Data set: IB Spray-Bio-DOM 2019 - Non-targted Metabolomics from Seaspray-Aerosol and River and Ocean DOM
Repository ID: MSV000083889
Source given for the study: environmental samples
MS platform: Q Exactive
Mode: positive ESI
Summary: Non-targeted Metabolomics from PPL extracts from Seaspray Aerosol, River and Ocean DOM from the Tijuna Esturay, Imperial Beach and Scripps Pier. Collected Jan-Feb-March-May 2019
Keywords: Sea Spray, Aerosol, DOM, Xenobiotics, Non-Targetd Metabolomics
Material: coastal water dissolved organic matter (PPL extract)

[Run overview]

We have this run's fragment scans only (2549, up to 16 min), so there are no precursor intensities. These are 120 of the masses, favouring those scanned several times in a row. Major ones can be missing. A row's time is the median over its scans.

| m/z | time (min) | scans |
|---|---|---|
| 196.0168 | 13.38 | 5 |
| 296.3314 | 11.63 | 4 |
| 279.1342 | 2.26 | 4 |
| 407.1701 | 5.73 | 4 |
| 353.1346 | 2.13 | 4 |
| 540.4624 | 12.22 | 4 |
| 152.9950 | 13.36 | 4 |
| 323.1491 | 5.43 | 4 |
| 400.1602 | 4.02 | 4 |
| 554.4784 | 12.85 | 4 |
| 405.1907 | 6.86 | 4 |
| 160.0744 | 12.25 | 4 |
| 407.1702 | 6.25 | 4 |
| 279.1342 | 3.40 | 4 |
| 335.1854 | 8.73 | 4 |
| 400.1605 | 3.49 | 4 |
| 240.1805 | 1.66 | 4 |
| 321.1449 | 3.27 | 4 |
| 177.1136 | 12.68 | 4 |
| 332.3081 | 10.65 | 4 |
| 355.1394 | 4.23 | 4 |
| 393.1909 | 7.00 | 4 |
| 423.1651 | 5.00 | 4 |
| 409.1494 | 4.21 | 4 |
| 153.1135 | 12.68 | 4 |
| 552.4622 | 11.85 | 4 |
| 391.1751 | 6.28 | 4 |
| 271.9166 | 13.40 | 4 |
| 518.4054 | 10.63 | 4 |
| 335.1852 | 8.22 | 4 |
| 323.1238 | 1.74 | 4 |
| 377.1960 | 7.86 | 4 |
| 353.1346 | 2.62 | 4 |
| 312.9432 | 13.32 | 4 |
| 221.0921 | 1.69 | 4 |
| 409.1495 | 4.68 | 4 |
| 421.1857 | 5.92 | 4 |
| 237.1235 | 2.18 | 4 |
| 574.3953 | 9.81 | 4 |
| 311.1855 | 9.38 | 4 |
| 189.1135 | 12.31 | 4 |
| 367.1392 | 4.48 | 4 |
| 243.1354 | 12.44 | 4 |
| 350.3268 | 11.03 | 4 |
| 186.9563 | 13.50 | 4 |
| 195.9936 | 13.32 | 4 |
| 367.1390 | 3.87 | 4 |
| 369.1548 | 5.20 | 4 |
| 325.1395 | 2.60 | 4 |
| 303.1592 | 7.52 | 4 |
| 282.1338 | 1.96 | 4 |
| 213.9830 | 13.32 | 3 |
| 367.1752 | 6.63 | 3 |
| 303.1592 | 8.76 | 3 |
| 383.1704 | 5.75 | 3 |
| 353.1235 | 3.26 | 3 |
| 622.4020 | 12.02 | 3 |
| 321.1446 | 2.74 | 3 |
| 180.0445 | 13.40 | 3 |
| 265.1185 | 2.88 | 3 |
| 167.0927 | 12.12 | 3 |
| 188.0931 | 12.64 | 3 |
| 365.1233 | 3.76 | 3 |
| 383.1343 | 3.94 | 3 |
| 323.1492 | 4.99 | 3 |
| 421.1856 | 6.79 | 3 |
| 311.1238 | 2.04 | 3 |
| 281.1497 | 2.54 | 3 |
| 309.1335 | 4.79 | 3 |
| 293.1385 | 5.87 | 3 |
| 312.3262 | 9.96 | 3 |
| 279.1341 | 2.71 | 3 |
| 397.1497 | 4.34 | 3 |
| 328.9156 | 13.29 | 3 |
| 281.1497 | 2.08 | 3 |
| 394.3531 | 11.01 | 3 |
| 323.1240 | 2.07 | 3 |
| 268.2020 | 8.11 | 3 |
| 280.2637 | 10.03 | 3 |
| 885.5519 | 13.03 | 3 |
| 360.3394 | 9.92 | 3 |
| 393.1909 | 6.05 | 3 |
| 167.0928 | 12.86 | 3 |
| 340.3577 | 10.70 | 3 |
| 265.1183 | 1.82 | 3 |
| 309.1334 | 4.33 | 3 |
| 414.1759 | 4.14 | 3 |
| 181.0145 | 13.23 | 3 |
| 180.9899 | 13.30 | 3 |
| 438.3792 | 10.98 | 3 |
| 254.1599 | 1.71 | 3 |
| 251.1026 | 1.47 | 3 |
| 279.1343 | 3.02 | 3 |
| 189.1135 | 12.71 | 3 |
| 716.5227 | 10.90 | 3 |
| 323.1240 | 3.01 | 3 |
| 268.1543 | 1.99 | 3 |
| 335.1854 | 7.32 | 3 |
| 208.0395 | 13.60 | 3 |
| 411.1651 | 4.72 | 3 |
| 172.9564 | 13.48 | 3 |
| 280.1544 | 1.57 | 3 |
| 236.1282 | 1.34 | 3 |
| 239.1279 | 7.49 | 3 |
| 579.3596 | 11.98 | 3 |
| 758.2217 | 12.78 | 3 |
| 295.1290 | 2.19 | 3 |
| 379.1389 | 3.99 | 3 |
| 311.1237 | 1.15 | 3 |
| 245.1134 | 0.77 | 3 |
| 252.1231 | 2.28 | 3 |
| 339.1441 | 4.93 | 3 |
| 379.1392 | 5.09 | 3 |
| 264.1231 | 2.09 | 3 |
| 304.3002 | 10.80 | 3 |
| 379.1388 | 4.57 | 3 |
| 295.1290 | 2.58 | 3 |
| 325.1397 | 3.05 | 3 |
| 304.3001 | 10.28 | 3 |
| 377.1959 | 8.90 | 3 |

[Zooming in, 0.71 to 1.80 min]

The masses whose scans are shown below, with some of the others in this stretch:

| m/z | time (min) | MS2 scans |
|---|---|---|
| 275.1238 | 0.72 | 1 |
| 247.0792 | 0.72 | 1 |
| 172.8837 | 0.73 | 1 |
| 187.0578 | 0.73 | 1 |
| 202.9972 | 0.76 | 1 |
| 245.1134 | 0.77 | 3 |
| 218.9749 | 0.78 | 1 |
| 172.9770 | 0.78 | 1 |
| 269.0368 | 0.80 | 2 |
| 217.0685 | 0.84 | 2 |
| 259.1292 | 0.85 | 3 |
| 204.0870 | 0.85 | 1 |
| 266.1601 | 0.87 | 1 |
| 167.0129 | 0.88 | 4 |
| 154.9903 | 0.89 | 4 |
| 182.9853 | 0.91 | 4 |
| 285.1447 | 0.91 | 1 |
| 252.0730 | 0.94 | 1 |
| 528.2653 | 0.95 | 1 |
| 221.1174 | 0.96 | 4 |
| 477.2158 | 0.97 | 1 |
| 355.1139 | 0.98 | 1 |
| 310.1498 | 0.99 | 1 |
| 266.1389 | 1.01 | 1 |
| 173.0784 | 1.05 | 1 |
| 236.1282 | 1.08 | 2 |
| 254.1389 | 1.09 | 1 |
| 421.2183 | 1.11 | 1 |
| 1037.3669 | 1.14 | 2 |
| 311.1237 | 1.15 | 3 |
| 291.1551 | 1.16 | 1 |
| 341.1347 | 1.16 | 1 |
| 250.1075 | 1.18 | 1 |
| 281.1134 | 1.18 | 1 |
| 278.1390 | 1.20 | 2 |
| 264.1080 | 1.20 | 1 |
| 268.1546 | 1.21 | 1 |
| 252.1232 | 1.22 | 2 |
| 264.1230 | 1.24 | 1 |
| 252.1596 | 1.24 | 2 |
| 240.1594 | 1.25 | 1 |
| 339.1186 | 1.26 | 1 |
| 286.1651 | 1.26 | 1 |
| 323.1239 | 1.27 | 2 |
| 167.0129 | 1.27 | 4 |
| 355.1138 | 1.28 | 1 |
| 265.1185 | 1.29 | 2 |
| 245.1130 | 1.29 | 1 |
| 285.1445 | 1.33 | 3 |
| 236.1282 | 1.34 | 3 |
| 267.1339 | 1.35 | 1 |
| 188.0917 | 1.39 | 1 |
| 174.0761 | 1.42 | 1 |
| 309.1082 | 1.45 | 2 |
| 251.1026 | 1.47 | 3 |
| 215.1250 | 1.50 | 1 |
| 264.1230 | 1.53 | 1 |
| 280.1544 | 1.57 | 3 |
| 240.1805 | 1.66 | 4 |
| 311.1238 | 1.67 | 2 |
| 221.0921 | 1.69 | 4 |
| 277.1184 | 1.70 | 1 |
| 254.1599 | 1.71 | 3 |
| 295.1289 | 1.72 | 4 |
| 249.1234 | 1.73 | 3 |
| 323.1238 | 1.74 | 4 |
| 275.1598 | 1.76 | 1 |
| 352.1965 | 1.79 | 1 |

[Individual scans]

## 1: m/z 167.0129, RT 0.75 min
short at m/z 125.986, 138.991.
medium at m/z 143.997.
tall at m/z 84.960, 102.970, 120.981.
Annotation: Reads as inorganic or metal-containing ion. Estimated probability 0.80.

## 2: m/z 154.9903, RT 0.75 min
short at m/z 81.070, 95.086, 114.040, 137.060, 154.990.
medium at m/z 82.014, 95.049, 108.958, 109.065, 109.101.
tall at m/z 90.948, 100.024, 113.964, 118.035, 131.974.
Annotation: Reads as iron adduct ion (FeC4H7N2O+). Estimated probability 0.89.

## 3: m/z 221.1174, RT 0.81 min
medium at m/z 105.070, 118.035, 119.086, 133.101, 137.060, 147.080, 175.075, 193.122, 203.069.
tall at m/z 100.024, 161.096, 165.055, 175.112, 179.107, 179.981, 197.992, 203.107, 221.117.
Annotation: Ion formula probably C13H17O3+. Estimated probability 0.88.
Peaks: m/z 105.070 C8H9+; m/z 119.086 C9H11+; m/z 133.101 C10H13+; m/z 137.060 C8H9O2+; m/z 147.080 C10H11O+; m/z 161.096 C11H13O+; m/z 165.055 C9H9O3+; m/z 175.075 C11H11O2+; m/z 175.112 C12H15O+; m/z 179.107 C11H15O2+; m/z 193.122 C12H17O2+; m/z 203.107 C13H15O2+; m/z 221.117 C13H17O3+ precursor

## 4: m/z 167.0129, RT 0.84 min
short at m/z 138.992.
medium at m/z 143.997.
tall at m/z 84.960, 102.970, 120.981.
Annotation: Reads as inorganic or metal-containing ion. Estimated probability 0.80.

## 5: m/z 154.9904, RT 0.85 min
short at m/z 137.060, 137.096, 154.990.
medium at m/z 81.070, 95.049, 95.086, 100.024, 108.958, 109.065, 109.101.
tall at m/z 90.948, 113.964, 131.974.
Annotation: Reads as iron adduct ion (FeC4H7N2O+). Estimated probability 0.92.

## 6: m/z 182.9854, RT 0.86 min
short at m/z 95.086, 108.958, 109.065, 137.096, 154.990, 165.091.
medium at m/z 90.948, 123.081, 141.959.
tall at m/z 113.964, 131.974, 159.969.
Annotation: Reads as iron adduct ion (FeC5H7N2O2+). This scan alone may not settle the call. Estimated probability 0.92.

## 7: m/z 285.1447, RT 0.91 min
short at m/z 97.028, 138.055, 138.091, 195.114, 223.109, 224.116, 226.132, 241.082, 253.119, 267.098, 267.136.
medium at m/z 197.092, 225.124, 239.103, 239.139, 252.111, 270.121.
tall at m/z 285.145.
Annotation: [M+H]+ of C13H20N2O5, probably Palythene, CC=CNC1=C(OC)C(=NCC(=O)O)CC(O)(CO)C1. Estimated probability 0.76. Likely class: Carboxylic acids and derivatives.
Peaks: m/z 97.028 C5H5O2+; m/z 138.055 C7H8NO2+; m/z 138.091 C8H12NO+; m/z 195.114 C10H15N2O2+; m/z 197.092 C9H13N2O3+; m/z 224.116 C11H16N2O3+•; m/z 225.124 C11H17N2O3+; m/z 226.132 C11H18N2O3+•; m/z 239.103 C11H15N2O4+; m/z 239.139 C12H19N2O3+; m/z 241.082 C10H13N2O5+; m/z 252.111 C12H16N2O4+•; m/z 253.119 C12H17N2O4+; m/z 270.121 C12H18N2O5+•; m/z 285.145 C13H21N2O5+ precursor
Possible structures for C13H20N2O5 [M+H]+ (probability): Palythene, CC=CNC1=C(OC)C(=NCC(=O)O)CC(O)(CO)C1, p=0.76; other, p=0.24

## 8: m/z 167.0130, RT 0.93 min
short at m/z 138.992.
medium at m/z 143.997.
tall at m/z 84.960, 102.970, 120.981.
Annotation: Reads as inorganic or metal-containing ion. Estimated probability 0.80.

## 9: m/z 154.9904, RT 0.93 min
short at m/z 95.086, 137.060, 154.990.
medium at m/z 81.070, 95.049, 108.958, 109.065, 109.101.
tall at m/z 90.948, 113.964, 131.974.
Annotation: Reads as iron adduct ion (FeC4H7N2O+). Estimated probability 0.92.

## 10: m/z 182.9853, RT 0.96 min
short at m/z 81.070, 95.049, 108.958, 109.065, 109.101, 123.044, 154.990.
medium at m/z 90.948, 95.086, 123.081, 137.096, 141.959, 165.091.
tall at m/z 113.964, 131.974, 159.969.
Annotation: Reads as iron adduct ion (FeC5H7N2O2+). This scan alone may not settle the call. Estimated probability 0.92.

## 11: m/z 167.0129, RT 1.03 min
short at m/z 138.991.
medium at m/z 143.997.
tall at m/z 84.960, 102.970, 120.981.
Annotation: Reads as inorganic or metal-containing ion. Estimated probability 0.80.

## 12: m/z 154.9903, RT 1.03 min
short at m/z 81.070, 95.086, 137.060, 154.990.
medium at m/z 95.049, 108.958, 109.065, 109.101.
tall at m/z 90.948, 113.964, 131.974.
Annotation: Reads as iron adduct ion (FeC4H7N2O+). Estimated probability 0.92.

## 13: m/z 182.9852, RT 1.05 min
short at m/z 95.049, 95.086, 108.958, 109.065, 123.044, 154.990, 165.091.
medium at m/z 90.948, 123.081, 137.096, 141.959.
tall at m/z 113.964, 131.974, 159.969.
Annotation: Reads as inorganic or metal-containing ion. This scan alone may not settle the call. Estimated probability 0.78.

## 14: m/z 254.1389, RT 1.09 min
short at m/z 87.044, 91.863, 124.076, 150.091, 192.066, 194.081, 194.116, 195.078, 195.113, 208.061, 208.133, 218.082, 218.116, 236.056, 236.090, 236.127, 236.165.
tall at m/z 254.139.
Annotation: Ion formula probably C13H20NO4+.

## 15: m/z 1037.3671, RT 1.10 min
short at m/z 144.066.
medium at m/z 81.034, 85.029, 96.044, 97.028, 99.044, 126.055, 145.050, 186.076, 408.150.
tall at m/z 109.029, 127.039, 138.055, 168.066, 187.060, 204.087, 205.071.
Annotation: By mass alone: 168.066 C8H10NO3+, 145.050 C6H9O4+, 138.055 C7H8NO2+, 127.039 C6H7O3+, 126.055 C6H8NO2+, 109.029 C6H5O2+, 99.044 C5H7O2+, 97.028 C5H5O2+, 96.044 C5H6NO+, 85.029 C4H5O2+, 81.034 C5H5O+.

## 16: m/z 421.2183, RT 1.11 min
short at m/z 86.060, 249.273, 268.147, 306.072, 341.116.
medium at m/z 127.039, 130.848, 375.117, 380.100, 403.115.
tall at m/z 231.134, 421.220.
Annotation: By mass alone: 127.039 C6H7O3+, 86.060 C4H8NO+. Candidate ion formulas, none certain: C18H33N2O9+, score 0.08.

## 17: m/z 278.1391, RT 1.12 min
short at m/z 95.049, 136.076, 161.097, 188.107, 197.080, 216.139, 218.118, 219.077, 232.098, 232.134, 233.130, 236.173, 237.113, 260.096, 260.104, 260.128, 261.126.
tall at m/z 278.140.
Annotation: Likely formula C15H19NO4 ([M+H]+, ion C15H20NO4+). Estimated probability 0.71.
Peaks: m/z 95.049 C6H7O+; m/z 136.076 C8H10NO+; m/z 161.097 C11H13O+; m/z 188.107 C12H14NO+; m/z 197.080 C10H13O4+; m/z 216.139 C14H18NO+; m/z 218.118 C13H16NO2+; m/z 232.098 C13H14NO3+; m/z 232.134 C14H18NO2+; m/z 237.113 C13H17O4+; m/z 260.104 C15H16O4+•; m/z 260.128 C15H18NO3+; m/z 278.140 C15H20NO4+ precursor

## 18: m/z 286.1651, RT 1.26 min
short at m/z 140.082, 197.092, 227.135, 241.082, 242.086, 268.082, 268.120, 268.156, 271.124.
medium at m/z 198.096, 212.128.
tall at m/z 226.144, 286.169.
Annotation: Neutral losses: C2H4O2 to 226.144. Candidate ion formulas, none certain: C14H24NO5+, score 0.86. The first would be C14H23NO5 as [M+H]+. Assuming C14H24NO5+: assigned ions: 226.144 C12H20NO3+, 212.128 C11H18NO3+.

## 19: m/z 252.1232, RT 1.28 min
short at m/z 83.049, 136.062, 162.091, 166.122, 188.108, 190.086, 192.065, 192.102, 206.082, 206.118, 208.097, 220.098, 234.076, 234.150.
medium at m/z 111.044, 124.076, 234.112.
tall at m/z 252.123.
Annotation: The ion is C13H18NO4+. Estimated probability 1.00.
Peaks: m/z 83.049 C5H7O+; m/z 111.044 C6H7O2+; m/z 124.076 C7H10NO+; m/z 162.091 C10H12NO+; m/z 166.122 C10H16NO+; m/z 188.108 C12H14NO+; m/z 190.086 C11H12NO2+; m/z 192.065 C10H10NO3+; m/z 192.102 C11H14NO2+; m/z 206.082 C11H12NO3+; m/z 206.118 C12H16NO2+; m/z 208.097 C11H14NO3+; m/z 220.098 C12H14NO3+; m/z 234.112 C13H16NO3+; m/z 252.123 C13H18NO4+ precursor

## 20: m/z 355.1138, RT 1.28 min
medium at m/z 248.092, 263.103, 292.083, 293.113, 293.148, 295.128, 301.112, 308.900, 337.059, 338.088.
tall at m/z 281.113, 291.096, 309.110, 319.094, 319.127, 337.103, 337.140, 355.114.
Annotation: The ion is C15H19N2O8+. Estimated probability 0.91.
Peaks: m/z 248.092 C13H14NO4+; m/z 263.103 C13H15N2O4+; m/z 281.113 C13H17N2O5+; m/z 291.096 C11H17NO8+•; m/z 293.113 C14H17N2O5+; m/z 337.103 C15H17N2O7+; m/z 338.088 C15H16NO8+; m/z 355.114 C15H19N2O8+ precursor

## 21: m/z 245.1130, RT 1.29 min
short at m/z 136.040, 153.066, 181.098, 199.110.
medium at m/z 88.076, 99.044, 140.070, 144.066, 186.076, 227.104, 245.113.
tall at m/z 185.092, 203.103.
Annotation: The ion is C10H17N2O5+. Estimated probability 1.00. Likely class: Carboxylic acids and derivatives.
Peaks: m/z 88.076 C4H10NO+; m/z 99.044 C5H7O2+; m/z 136.040 C7H6NO2+; m/z 140.070 C7H10NO2+; m/z 144.066 C6H10NO3+; m/z 181.098 C9H13N2O2+; m/z 185.092 C8H13N2O3+; m/z 186.076 C8H12NO4+; m/z 203.103 C8H15N2O4+; m/z 245.113 C10H17N2O5+ precursor

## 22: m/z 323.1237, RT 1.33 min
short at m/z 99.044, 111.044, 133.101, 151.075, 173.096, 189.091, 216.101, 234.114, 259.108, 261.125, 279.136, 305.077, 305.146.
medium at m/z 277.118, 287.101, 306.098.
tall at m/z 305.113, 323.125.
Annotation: The ion is C15H19N2O6+. Estimated probability 0.95.
Peaks: m/z 99.044 C5H7O2+; m/z 111.044 C6H7O2+; m/z 133.101 C10H13+; m/z 151.075 C9H11O2+; m/z 173.096 C12H13O+; m/z 189.091 C12H13O2+; m/z 216.101 C13H14NO2+; m/z 234.114 C13H16NO3+; m/z 259.108 C14H15N2O3+; m/z 277.118 C14H17N2O4+; m/z 305.113 C15H17N2O5+; m/z 306.098 C15H16NO6+; m/z 323.125 C15H19N2O6+ precursor

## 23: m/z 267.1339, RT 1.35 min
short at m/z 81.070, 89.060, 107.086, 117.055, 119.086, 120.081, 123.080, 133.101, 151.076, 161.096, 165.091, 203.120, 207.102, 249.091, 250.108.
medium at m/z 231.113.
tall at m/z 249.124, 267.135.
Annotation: Likely formula C13H18N2O4 ([M+H]+, ion C13H19N2O4+). Estimated probability 0.71.
Peaks: m/z 81.070 C6H9+; m/z 89.060 C4H9O2+; m/z 107.086 C8H11+; m/z 117.055 C5H9O3+; m/z 119.086 C9H11+; m/z 120.081 C8H10N+; m/z 123.080 C8H11O+; m/z 133.101 C10H13+; m/z 151.076 C9H11O2+; m/z 161.096 C11H13O+; m/z 165.091 C10H13O2+; m/z 207.102 C12H15O3+; m/z 231.113 C13H15N2O2+; m/z 249.124 C13H17N2O3+; m/z 250.108 C13H16NO4+; m/z 267.135 C13H19N2O4+ precursor

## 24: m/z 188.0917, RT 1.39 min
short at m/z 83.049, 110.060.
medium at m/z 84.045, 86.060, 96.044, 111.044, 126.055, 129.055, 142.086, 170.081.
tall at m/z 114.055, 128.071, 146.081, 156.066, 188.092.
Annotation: The ion is C8H14NO4+. Estimated probability 1.00. Likely class: Organooxygen compounds.
Peaks: m/z 84.045 C4H6NO+; m/z 86.060 C4H8NO+; m/z 96.044 C5H6NO+; m/z 111.044 C6H7O2+; m/z 114.055 C5H8NO2+; m/z 126.055 C6H8NO2+; m/z 128.071 C6H10NO2+; m/z 129.055 C6H9O3+; m/z 142.086 C7H12NO2+; m/z 146.081 C6H12NO3+; m/z 156.066 C7H10NO3+; m/z 170.081 C8H12NO3+; m/z 188.092 C8H14NO4+ precursor

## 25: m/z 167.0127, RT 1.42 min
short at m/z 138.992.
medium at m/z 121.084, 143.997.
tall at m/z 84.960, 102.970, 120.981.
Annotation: Reads as inorganic or metal-containing ion. Estimated probability 0.80.

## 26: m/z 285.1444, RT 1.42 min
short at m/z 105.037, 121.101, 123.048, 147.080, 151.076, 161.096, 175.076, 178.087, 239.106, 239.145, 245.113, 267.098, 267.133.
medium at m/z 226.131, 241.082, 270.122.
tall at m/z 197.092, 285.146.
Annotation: Likely formula C13H20N2O5 ([M+H]+, ion C13H21N2O5+). Estimated probability 0.93. Likely class: Carboxylic acids and derivatives.
Peaks: m/z 121.101 C9H13+; m/z 147.080 C10H11O+; m/z 151.076 C9H11O2+; m/z 161.096 C11H13O+; m/z 175.076 C11H11O2+; m/z 178.087 C10H12NO2+; m/z 197.092 C9H13N2O3+; m/z 226.131 C11H18N2O3+•; m/z 241.082 C10H13N2O5+; m/z 245.113 C10H17N2O5+; m/z 267.133 C13H19N2O4+; m/z 270.122 C12H18N2O5+•; m/z 285.146 C13H21N2O5+ precursor
Possible structures for C13H20N2O5 [M+H]+ (probability): Palythene, CC=CNC1=C(OC)C(=NCC(=O)O)CC(O)(CO)C1, p=0.30; other, p=0.70

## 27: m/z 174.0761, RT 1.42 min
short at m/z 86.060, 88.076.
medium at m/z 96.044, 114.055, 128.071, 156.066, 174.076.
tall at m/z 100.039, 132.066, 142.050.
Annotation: The ion is C7H12NO4+. Estimated probability 1.00.
Peaks: m/z 86.060 C4H8NO+; m/z 96.044 C5H6NO+; m/z 100.039 C4H6NO2+; m/z 114.055 C5H8NO2+; m/z 128.071 C6H10NO2+; m/z 132.066 C5H10NO3+; m/z 142.050 C6H8NO3+; m/z 156.066 C7H10NO3+; m/z 174.076 C7H12NO4+ precursor

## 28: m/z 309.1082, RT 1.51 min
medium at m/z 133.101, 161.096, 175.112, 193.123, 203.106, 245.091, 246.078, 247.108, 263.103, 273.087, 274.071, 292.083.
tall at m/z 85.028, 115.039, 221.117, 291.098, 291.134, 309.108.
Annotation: Likely formula C14H16N2O6 ([M+H]+, ion C14H17N2O6+). Estimated probability 0.81.
Peaks: m/z 85.028 C4H5O2+; m/z 115.039 C5H7O3+; m/z 133.101 C10H13+; m/z 161.096 C11H13O+; m/z 175.112 C12H15O+; m/z 193.123 C12H17O2+; m/z 203.106 C13H15O2+; m/z 221.117 C13H17O3+; m/z 247.108 C13H15N2O3+; m/z 263.103 C13H15N2O4+; m/z 273.087 C14H13N2O4+; m/z 274.071 C14H12NO5+; m/z 291.098 C14H15N2O5+; m/z 292.083 C14H14NO6+; m/z 309.108 C14H17N2O6+ precursor

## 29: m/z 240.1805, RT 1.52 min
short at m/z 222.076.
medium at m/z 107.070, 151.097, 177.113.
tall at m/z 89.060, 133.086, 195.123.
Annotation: Likely formula C10H22O5 ([M+NH4]+, ion C10H26NO5+). Estimated probability 0.94. Likely class: Organooxygen compounds.
Peaks: m/z 89.060 C4H9O2+; m/z 107.070 C4H11O3+; m/z 151.097 C6H15O4+; m/z 177.113 C8H17O4+; m/z 195.123 C8H19O5+
Possible structures for C10H22O5 [M+NH4]+ (probability): 3,6,9,12-Tetraoxatetradecan-1-ol, CCOCCOCCOCCOCCO, p=0.43; other, p=0.57

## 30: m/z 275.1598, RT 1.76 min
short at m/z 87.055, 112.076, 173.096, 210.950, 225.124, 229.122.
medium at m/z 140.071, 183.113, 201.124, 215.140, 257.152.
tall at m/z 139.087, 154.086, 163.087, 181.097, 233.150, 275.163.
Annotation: The ion is C12H23N2O5+. Estimated probability 0.95.
Peaks: m/z 139.087 C7H11N2O+; m/z 140.071 C7H10NO2+; m/z 154.086 C8H12NO2+; m/z 163.087 C9H11N2O+; m/z 181.097 C9H13N2O2+; m/z 183.113 C9H15N2O2+; m/z 201.124 C9H17N2O3+; m/z 215.140 C10H19N2O3+; m/z 225.124 C11H17N2O3+; m/z 233.150 C10H21N2O4+; m/z 275.163 C12H23N2O5+ precursor

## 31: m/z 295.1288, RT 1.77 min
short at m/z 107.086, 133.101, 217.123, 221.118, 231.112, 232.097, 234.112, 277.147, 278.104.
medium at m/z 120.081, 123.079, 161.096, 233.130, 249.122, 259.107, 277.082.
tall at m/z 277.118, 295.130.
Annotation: The ion is C14H19N2O5+. Estimated probability 0.99.
Peaks: m/z 107.086 C8H11+; m/z 120.081 C8H10N+; m/z 133.101 C10H13+; m/z 161.096 C11H13O+; m/z 221.118 C13H17O3+; m/z 231.112 C13H15N2O2+; m/z 232.097 C13H14NO3+; m/z 234.112 C13H16NO3+; m/z 277.118 C14H17N2O4+; m/z 295.130 C14H19N2O5+ precursor

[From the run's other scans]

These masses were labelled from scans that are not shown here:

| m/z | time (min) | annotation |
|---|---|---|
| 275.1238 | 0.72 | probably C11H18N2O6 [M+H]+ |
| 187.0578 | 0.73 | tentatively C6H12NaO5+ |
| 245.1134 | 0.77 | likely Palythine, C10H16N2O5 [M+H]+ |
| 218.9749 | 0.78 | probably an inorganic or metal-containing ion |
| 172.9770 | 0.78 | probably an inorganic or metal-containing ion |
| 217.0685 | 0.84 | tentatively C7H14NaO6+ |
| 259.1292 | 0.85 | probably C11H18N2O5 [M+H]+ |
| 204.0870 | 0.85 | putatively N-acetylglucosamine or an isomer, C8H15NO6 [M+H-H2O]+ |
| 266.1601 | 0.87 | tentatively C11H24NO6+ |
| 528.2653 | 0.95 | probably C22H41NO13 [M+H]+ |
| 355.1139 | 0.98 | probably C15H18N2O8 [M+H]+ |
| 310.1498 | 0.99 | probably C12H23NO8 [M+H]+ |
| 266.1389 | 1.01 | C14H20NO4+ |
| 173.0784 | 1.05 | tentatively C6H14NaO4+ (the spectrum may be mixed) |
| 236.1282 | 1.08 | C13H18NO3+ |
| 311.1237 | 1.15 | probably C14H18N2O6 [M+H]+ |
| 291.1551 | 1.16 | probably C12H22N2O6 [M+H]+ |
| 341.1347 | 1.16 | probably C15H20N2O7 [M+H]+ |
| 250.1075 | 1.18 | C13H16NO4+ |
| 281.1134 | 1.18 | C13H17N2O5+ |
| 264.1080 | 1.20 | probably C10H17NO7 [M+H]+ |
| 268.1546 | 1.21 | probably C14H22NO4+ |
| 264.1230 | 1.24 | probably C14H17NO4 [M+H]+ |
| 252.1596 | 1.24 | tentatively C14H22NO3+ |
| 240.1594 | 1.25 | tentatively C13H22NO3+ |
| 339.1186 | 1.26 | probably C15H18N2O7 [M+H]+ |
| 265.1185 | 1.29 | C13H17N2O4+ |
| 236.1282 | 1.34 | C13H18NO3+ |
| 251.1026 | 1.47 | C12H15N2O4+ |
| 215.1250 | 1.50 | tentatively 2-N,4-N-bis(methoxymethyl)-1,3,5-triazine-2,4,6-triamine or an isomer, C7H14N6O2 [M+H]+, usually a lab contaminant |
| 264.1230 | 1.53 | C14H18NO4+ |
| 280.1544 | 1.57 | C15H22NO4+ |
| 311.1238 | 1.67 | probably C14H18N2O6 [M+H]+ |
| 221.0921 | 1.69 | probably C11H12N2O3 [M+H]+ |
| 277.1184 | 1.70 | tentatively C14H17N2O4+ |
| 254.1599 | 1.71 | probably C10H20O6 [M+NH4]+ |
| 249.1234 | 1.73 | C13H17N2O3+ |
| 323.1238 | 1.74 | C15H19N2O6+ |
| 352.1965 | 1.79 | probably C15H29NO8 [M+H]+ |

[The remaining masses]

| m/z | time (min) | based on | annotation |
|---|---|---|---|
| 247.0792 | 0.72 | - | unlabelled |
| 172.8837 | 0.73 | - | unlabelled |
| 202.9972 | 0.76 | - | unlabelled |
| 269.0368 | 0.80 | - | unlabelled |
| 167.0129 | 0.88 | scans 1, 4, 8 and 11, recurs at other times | probably an inorganic or metal-containing ion (perhaps background, or a peak's tail) |
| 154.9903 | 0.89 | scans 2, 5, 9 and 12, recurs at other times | probably an iron adduct ion (perhaps background, or a peak's tail) |
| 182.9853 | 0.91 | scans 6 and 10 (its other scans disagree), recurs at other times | probably an iron adduct ion (perhaps background, or a peak's tail) |
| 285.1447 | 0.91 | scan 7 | likely Palythene, C13H20N2O5 [M+H]+ |
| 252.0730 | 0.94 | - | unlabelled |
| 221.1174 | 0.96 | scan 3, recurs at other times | tentatively C13H17O3+ (perhaps background, or a peak's tail) |
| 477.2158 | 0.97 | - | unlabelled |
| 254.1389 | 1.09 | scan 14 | tentatively C13H20NO4+ |
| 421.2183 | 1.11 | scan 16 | unlabelled |
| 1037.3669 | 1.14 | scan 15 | unlabelled |
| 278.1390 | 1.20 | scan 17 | probably C15H19NO4 [M+H]+ |
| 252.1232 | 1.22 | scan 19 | C13H18NO4+ |
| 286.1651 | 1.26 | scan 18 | unlabelled |
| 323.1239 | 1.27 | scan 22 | C15H19N2O6+ |
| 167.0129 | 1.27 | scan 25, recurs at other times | probably an inorganic or metal-containing ion (perhaps background, or a peak's tail) |
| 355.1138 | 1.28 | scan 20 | C15H19N2O8+ |
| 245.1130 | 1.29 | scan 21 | C10H17N2O5+ |
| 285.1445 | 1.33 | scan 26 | probably C13H20N2O5 [M+H]+ |
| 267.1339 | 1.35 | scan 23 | probably C13H18N2O4 [M+H]+ |
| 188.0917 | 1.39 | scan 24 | C8H14NO4+ |
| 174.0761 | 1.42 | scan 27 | C7H12NO4+ |
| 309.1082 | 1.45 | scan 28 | probably C14H16N2O6 [M+H]+ |
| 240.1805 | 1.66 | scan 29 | probably C10H22O5 [M+NH4]+ |
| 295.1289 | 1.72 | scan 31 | C14H19N2O5+ |
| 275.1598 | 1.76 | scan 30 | C12H23N2O5+ |